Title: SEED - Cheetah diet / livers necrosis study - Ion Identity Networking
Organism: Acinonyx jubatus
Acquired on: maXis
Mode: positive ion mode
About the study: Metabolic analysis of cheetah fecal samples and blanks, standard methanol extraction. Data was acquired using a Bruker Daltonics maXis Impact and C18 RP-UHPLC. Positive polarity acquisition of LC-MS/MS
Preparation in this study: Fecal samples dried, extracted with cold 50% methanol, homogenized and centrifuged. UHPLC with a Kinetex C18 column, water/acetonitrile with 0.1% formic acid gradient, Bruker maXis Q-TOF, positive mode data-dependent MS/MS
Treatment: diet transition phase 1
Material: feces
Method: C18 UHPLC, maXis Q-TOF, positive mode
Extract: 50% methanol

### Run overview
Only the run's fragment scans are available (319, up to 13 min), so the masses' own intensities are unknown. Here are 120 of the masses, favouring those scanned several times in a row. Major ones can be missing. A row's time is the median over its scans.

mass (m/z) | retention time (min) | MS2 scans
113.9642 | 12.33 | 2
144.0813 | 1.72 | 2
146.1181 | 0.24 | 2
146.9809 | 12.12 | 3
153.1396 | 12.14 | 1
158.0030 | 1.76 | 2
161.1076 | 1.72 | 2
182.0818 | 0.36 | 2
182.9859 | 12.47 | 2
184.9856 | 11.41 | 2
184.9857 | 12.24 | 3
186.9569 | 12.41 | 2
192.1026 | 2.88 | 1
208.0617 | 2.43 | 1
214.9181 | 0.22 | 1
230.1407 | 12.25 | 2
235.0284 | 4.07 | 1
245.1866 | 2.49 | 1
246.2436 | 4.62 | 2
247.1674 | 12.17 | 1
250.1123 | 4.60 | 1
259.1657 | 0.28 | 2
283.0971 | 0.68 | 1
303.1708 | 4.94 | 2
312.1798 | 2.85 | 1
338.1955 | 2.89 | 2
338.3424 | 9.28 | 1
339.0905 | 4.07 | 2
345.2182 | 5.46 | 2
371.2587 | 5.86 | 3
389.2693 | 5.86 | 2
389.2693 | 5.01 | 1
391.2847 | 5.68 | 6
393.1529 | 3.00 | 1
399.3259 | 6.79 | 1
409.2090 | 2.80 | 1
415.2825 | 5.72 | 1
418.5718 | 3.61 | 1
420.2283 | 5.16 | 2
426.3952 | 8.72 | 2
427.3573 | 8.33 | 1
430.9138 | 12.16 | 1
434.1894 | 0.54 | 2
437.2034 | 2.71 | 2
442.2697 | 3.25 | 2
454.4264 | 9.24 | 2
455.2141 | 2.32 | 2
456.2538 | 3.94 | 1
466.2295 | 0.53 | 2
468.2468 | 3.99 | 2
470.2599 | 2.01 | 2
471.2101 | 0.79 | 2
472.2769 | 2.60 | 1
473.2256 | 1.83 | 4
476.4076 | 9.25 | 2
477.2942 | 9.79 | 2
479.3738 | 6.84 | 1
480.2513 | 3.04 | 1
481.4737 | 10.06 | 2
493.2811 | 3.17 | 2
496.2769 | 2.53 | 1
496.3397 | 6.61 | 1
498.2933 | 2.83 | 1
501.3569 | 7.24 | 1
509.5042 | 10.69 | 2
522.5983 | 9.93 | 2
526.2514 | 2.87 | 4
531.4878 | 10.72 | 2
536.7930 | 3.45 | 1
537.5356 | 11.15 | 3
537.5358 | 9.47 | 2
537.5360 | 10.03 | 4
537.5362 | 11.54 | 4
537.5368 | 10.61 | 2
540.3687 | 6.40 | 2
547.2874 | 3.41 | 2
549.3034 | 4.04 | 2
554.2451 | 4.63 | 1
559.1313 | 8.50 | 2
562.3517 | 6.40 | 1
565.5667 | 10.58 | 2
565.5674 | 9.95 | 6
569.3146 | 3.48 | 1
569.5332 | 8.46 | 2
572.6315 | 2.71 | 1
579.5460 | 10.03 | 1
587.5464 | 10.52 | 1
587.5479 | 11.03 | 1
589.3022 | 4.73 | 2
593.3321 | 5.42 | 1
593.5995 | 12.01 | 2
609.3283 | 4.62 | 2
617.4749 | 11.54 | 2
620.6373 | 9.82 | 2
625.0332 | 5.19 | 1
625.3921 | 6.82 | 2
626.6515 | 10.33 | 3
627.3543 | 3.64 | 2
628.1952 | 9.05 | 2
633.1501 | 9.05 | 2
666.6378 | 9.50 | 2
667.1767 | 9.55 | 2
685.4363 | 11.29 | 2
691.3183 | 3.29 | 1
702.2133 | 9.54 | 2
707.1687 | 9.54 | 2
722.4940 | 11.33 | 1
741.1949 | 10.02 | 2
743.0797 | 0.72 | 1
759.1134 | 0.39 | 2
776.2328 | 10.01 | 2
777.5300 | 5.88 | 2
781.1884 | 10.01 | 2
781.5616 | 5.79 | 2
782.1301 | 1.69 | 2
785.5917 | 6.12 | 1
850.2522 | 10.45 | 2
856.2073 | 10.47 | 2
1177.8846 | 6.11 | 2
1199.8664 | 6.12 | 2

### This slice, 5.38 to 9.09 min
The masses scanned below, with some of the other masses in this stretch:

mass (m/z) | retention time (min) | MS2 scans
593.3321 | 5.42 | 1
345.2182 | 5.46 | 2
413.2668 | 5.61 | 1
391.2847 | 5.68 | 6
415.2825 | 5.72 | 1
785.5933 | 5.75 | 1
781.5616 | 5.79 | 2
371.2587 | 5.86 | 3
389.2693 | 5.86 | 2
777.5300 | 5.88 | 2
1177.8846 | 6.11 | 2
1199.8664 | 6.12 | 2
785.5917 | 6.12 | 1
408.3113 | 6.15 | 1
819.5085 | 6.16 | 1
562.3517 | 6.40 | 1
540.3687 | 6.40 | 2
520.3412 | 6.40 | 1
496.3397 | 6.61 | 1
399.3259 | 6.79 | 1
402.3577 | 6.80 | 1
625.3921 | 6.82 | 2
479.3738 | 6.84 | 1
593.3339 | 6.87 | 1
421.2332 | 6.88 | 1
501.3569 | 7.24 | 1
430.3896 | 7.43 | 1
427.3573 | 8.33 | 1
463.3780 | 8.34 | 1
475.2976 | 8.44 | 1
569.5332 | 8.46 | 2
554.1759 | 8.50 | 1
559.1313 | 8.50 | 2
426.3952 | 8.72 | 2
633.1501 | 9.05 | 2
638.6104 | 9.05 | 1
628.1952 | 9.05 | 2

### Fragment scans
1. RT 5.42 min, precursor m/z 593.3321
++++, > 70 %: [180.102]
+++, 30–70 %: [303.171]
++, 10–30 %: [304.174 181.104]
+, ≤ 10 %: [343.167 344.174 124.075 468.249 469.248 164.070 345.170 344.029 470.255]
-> [M+H]+ of C33H44N4O6; best candidate, uncertain: Urobilinogen, CCC1=C(C)C(Cc2[nH]c(Cc3[nH]c(CC4NC(=O)C(C)=C4CC)c(C)c3CCC(=O)O)c(CCC(=O)O)c2C)NC1=O. Likely class: Tetrapyrroles and derivatives.
Fragment ions:
468.249 = C26H34N3O5+
343.167 = C19H23N2O4+
303.171 = C17H23N2O3+
180.102 = C10H14NO2+
Possible structures for C33H44N4O6 [M+H]+ (probability):
0.69 Urobilinogen, CCC1=C(C)C(Cc2[nH]c(Cc3[nH]c(CC4NC(=O)C(C)=C4CC)c(C)c3CCC(=O)O)c(CCC(=O)O)c2C)NC1=O
0.06 CCC1=C(C)C(Cc2[nH]c(Cc3[nH]c(CC4NC(=O)C(CC)=C4C)c(C)c3CCC(=O)O)c(CCC(=O)O)c2C)NC1=O
0.25 something else

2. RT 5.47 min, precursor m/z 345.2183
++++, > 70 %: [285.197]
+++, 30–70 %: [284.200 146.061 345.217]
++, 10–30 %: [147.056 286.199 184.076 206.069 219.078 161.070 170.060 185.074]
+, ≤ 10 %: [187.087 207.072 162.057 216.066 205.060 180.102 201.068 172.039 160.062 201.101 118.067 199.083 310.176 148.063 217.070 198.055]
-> Likely formula C20H28N2O3 ([M+H]+, ion C20H29N2O3+).
Fragment ions:
345.217 = precursor
285.197 = C18H25N2O+
219.078 = C11H11N2O3+
216.066 = C12H10NO3+
206.069 = C10H10N2O3+•
201.068 = C11H9N2O2+
187.087 = C11H11N2O+
184.076 = C12H10NO+
180.102 = C10H14NO2+
172.039 = C10H6NO2+
147.056 = C8H7N2O+
146.061 = C9H8NO+

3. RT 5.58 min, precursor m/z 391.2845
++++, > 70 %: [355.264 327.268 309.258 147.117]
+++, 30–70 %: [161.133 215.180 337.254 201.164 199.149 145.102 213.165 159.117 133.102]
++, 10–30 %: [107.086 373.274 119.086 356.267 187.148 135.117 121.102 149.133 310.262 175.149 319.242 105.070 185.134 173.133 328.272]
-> Neutral formula C24H38O4 ([M+H]+); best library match 12-Ketolithocholic acid, SMILES CC(CCC(=O)O)C1CCC2C3CCC4CC(O)CCC4(C)C3CC(=O)C12C. No standard was run, so an isomer is possible.
Fragment ions:
373.274 = C24H37O3+
355.264 = C24H35O2+
337.254 = C24H33O+
327.268 = C23H35O+
319.242 = C24H31+
309.258 = C23H33+
215.180 = C16H23+
213.165 = C16H21+
201.164 = C15H21+
199.149 = C15H19+
187.148 = C14H19+
185.134 = C14H17+
175.149 = C13H19+
173.133 = C13H17+
161.133 = C12H17+
159.117 = C12H15+
149.133 = C11H17+
147.117 = C11H15+
145.102 = C11H13+
135.117 = C10H15+
133.102 = C10H13+
121.102 = C9H13+
119.086 = C9H11+
107.086 = C8H11+
105.070 = C8H9+

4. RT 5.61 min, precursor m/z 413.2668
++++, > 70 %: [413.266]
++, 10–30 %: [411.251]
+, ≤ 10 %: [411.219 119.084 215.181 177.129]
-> Elutes with scan 3, and together they fit one molecule, C24H38O4, as [M+H]+ there and [M+Na]+ here. So this ion is probably C24H38NaO4+.

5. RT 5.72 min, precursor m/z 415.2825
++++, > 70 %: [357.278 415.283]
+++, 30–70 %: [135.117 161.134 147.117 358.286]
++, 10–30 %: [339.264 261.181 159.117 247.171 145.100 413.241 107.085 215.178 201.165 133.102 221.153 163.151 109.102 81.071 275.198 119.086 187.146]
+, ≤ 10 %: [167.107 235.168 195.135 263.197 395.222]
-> Deoxycholic acid, CC(CCC(=O)O)C1CCC2C3CCC4CC(O)CCC4(C)C3CC(O)C12C or a close isomer (C24H40O4, [M+Na]+). Likely class: Steroids and steroid derivatives.
Fragment ions:
415.283 = precursor
275.198 = C16H28NaO2+
247.171 = C16H23O2+
235.168 = C13H24NaO2+
221.153 = C12H22NaO2+
201.165 = C15H21+
195.135 = C10H20NaO2+
167.107 = C10H15O2+
159.117 = C12H15+
147.117 = C11H15+
135.117 = C10H15+
133.102 = C10H13+
119.086 = C9H11+
109.102 = C8H13+
81.071 = C6H9+
Possible structures for C24H40O4 [M+Na]+ (probability):
0.44 Deoxycholic acid, CC(CCC(=O)O)C1CCC2C3CCC4CC(O)CCC4(C)C3CC(O)C12C
0.06 CC(CCC(=O)O)C1CCC2C3CCC4CC(O)CCC4(C)C3C(O)CC12C
0.05 ChenoDeoxyCholic acid, CC(CCC(=O)O)C1CCC2C3C(O)CC4CC(O)CCC4(C)C3CCC12C
0.03 CC(CCC(=O)O)C1CC(O)C2C3CCC4CC(O)CCC4(C)C3CCC12C
0.03 Avideoxycholic acid, CC(CCC(=O)O)C1C(O)CC2C3CCC4CC(O)CCC4(C)C3CCC21C
0.39 something else

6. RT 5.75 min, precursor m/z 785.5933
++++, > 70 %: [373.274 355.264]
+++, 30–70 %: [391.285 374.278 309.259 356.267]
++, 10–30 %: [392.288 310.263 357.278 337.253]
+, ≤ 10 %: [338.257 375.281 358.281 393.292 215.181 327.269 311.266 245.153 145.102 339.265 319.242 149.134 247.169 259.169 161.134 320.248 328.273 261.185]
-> Comes out with scan 5, and together they fit one molecule, C24H40O4, as [M+Na]+ there and [2M+H]+ here. So this ion is probably C48H81O8+.
Fragment ions:
391.285 = C24H39O4+
373.274 = C24H37O3+
355.264 = C24H35O2+
337.253 = C24H33O+
309.259 = C23H33+

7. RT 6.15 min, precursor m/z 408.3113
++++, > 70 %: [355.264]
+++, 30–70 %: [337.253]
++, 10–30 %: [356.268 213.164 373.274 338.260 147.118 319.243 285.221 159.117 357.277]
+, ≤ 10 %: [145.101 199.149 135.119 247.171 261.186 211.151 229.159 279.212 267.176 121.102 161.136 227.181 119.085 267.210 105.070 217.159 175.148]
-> [M+NH4]+ of C24H38O4; a weak lead is 7alpha-hydroxy-3-oxo-5beta-cholan-24-oate, CC(CCC(=O)O)C1CCC2C3C(O)CC4CC(=O)CCC4(C)C3CCC12C or something close to it.
Fragment ions:
373.274 = C24H37O3+
355.264 = C24H35O2+
338.260 = C24H34O+•
337.253 = C24H33O+
319.243 = C24H31+
279.212 = C21H27+
261.186 = C17H25O2+
247.171 = C16H23O2+
217.159 = C15H21O+
213.164 = C16H21+
199.149 = C15H19+
159.117 = C12H15+
147.118 = C11H15+
145.101 = C11H13+
121.102 = C9H13+
119.085 = C9H11+
105.070 = C8H9+
Possible structures for C24H38O4 [M+NH4]+ (probability):
0.40 7alpha-hydroxy-3-oxo-5beta-cholan-24-oate, CC(CCC(=O)O)C1CCC2C3C(O)CC4CC(=O)CCC4(C)C3CCC12C
0.24 12alpha-hydroxy-3-oxo-5beta-cholan-24-oate, CC(CCC(=O)O)C1CCC2C3CCC4CC(=O)CCC4(C)C3CC(O)C12C
0.06 3beta-Hydroxy-11-oxo-5beta-cholan-24-oic Acid, CC(CCC(=O)O)C1CCC2C3CCC4CC(O)CCC4(C)C3C(=O)CC12C
0.05 CC(CCC(=O)O)C1CCC2C3CC(=O)C4CC(O)CCC4(C)C3CCC12C
0.25 something else

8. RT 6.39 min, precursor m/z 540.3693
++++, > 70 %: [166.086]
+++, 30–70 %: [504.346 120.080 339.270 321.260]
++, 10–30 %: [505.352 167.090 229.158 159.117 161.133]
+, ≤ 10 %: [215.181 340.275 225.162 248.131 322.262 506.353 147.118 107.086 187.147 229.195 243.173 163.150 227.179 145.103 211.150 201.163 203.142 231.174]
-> Level 2: Phe-DCA | C33H49NO5 | [M+H]+ | CC(CCC(=O)NC(Cc1ccccc1)C(=O)O)C1CCC2C3CCC4CC(O)CCC4(C)C3CC(O)C12C Ambiguous: Phenylalanine conjugated chenodeoxycholic acid (CC(CCC(=O)NC(Cc1ccccc1)C(=O)O)C1CCC2C3C(O)CC4CC(O)CCC4(C)C3CCC12C) fits too.
Fragment ions:
339.270 = C24H35O+
321.260 = C24H33+
248.131 = C14H18NO3+
229.195 = C17H25+
227.179 = C17H23+
215.181 = C16H23+
211.150 = C16H19+
166.086 = C9H12NO2+
161.133 = C12H17+
159.117 = C12H15+
147.118 = C11H15+
145.103 = C11H13+
120.080 = C8H10N+
107.086 = C8H11+

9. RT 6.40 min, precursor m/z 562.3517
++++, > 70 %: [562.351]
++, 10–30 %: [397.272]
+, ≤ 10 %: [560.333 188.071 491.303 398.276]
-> Appears at about the same time as scan 8, and together they fit one molecule, C33H49NO5, as [M+H]+ there and [M+Na]+ here. [M+Na]+ of C33H49NO5; probably Phe-DCA, CC(CCC(=O)NC(Cc1ccccc1)C(=O)O)C1CCC2C3CCC4CC(O)CCC4(C)C3CC(O)C12C or a near isomer.
Fragment ions:
562.351 = precursor
397.272 = C24H38NaO3+
188.071 = C11H10NO2+
Possible structures for C33H49NO5 [M+Na]+ (probability):
0.10 Phe-DCA, CC(CCC(=O)NC(Cc1ccccc1)C(=O)O)C1CCC2C3CCC4CC(O)CCC4(C)C3CC(O)C12C
0.03 CC(CCC(=O)NC(Cc1ccccc1)C(=O)O)C1CCC2C3C(O)CC4CCCCC4(C)C3CC(O)C12C (in silico)
0.87 something else

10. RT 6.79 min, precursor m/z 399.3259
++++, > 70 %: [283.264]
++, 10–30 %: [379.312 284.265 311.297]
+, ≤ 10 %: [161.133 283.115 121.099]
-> Tentative composition C27H43O2+. Likely class: Steroids and steroid derivatives. This scan alone may not settle the call.
Fragment ions:
311.297 = C20H39O2+
283.264 = C18H35O2+
161.133 = C12H17+
Possible structures (probability):
0.26 Calcitriol, C=C1C(=CC=C2CCCC3(C)C2CCC3C(C)CCCC(C)(C)O)CC(O)CC1O as [M+H-H2O]+
0.07 Tacalcitol, C=C1C(=CC=C2CCCC3(C)C2CCC3C(C)CCC(O)C(C)C)CC(O)CC1O as [M+H-H2O]+
0.05 CC(=CCC(=O)C(C)C1CCC2C3CC=C4CCCCC4(C)C3CCC12C)CO as [M+H]+
0.04 CC(C)C(=O)C=CC(C)C1CCC2C3CC=C4CC(O)CCC4(C)C3CCC12C as [M+H]+
0.58 something else

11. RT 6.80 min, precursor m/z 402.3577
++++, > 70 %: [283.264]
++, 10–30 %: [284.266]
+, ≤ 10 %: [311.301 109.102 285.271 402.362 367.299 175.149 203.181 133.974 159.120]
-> [M]+ of C23H48NO4; a weak lead is 2-hexadecanoyloxyethyl-bis(2-hydroxyethyl)-methylazanium, CCCCCCCCCCCCCCCC(=O)OCC[N+](C)(CCO)CCO or something close to it.
Fragment ions:
402.362 = precursor
283.264 = C18H35O2+
109.102 = C8H13+

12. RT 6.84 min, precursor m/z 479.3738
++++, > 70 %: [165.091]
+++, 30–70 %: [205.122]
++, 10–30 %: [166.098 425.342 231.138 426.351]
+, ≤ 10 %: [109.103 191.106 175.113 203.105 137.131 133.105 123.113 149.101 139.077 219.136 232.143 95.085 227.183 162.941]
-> Likely formula C29H50O5 ([M+H]+, ion C29H51O5+). Likely class: Prenol lipids. This scan alone may not settle the call.
Fragment ions:
426.351 = C29H46O2+•
425.342 = C29H45O2+
231.138 = C15H19O2+
175.113 = C12H15O+
165.091 = C10H13O2+
95.085 = C7H11+
Possible structures for C29H50O5 [M+H]+ (probability):
0.41 Cc1c(C)c2c(c(C)c1O)CCC(C)(CCCC(C)CCCC(C)(O)CCC(O)C(C)(C)O)O2
0.08 Cc1c(C)c2c(c(C)c1O)CCC(C)(CCCC(CO)CCCC(CO)CCCC(C)CO)O2
0.06 CCC(O)C(O)CCC(C)(O)CCCC(C)CCCC1(C)CCc2c(C)c(O)c(C)c(C)c2O1
0.45 something else

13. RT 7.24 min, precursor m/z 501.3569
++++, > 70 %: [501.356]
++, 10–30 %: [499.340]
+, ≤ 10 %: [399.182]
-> Ion formula C29H50NaO5+; adduct and structure open. Another ion of the same compound would help confirm this.

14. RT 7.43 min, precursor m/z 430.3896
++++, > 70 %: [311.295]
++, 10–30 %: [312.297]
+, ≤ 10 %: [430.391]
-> Tentative composition C25H52NO4+.
Fragment ions:
430.391 = precursor
311.295 = C20H39O2+
Possible structures (probability):
0.23 bis(2-hydroxyethyl)-methyl-(2-octadecanoyloxyethyl)azanium, CCCCCCCCCCCCCCCCCC(=O)OCC[N+](C)(CCO)CCO as [M]+
0.07 2-(2-prop-2-enoxyethoxy)ethyl octadecanoate, C=CCOCCOCCOC(=O)CCCCCCCCCCCCCCCCC as [M+NH4]+
0.70 something else

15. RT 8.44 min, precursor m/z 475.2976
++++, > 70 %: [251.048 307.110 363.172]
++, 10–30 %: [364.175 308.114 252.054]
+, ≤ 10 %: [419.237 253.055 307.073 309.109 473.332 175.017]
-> Likely formula C28H43O4P ([M+H]+, ion C28H44O4P+).
Fragment ions:
419.237 = C24H36O4P+
363.172 = C20H28O4P+
307.110 = C16H20O4P+
251.048 = C12H12O4P+

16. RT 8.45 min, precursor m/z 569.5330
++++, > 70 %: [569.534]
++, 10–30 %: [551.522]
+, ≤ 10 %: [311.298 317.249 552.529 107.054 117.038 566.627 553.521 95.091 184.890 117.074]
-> Reads as inorganic or metal-containing ion. This scan alone may not settle the call.

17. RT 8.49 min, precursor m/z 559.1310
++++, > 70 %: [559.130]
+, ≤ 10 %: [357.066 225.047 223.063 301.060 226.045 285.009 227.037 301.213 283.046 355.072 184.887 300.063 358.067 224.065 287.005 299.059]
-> Reads as siloxane background ion. This scan alone may not settle the call.

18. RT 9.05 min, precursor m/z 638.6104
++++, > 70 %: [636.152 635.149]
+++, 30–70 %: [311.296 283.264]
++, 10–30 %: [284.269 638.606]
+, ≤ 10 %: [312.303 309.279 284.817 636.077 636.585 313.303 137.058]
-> Tentative composition C40H80NO4+. This scan alone may not settle the call. Much of the strong signal is not assigned to this ion.

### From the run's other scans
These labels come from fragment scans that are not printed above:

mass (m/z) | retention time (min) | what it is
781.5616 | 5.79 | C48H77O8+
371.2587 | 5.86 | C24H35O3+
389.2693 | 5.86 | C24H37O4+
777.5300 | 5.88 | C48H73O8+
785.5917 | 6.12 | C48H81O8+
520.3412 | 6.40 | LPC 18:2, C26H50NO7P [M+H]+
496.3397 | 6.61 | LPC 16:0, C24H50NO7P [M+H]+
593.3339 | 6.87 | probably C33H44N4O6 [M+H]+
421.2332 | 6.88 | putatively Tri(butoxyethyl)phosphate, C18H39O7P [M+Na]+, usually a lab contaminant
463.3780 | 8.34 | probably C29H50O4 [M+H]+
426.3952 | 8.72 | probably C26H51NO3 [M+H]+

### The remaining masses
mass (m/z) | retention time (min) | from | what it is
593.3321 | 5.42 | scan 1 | tentatively Urobilinogen, C33H44N4O6 [M+H]+
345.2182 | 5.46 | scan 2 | probably C20H28N2O3 [M+H]+
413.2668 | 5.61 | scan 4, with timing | probably [M+Na]+ of the molecule that gives 391.2847 (putatively 12-Ketolithocholic acid)
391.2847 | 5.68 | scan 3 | putatively 12-Ketolithocholic acid, C24H38O4 [M+H]+
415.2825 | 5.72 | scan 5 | Deoxycholic acid or an isomer, C24H40O4 [M+Na]+
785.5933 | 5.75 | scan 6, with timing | probably [2M+H]+ of the molecule that gives 415.2825 (Deoxycholic acid or an isomer)
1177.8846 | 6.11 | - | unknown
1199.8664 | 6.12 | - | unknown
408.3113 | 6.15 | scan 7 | tentatively 7alpha-hydroxy-3-oxo-5beta-cholan-24-oate or an isomer, C24H38O4 [M+NH4]+
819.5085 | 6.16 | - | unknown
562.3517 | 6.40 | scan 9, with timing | probably [M+Na]+ of the molecule that gives 540.3687 (putatively Phe-DCA or an isomer)
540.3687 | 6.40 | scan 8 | putatively Phe-DCA or an isomer, C33H49NO5 [M+H]+
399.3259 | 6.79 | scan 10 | tentatively C27H43O2+
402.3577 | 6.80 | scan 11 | tentatively 2-hexadecanoyloxyethyl-bis(2-hydroxyethyl)-methylazanium or an isomer, C23H48NO4 [M]+, usually a lab contaminant
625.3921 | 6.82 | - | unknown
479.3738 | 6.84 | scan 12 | probably C29H50O5 [M+H]+
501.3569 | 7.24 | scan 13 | probably C29H50NaO5+
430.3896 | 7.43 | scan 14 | tentatively C25H52NO4+
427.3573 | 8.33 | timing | probably [M+H-2H2O]+ of the molecule that gives 463.3780 (C29H50O4)
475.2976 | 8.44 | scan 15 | probably C28H43O4P [M+H]+
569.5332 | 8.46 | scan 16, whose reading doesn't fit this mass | unknown
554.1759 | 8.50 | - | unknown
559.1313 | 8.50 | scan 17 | probably a siloxane background ion
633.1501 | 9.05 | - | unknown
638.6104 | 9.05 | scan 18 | tentatively C40H80NO4+ (the spectrum may be mixed)
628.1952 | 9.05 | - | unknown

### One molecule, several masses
- At 5.68 min, 2 masses probably come from one molecule, putatively 12-Ketolithocholic acid (C24H38O4): 391.2847 [M+H]+ and 413.2668 [M+Na]+.
- At 5.72 min, 2 masses probably come from one molecule, Deoxycholic acid or an isomer (C24H40O4): 415.2825 [M+Na]+ and 785.5933 [2M+H]+.
- At 6.40 min, 2 masses probably come from one molecule, putatively Phe-DCA or an isomer (C33H49NO5): 540.3687 [M+H]+ and 562.3517 [M+Na]+.
- At 8.34 min, 2 masses probably come from one molecule, C29H50O4: 463.3780 [M+H]+ and 427.3573 [M+H-2H2O]+.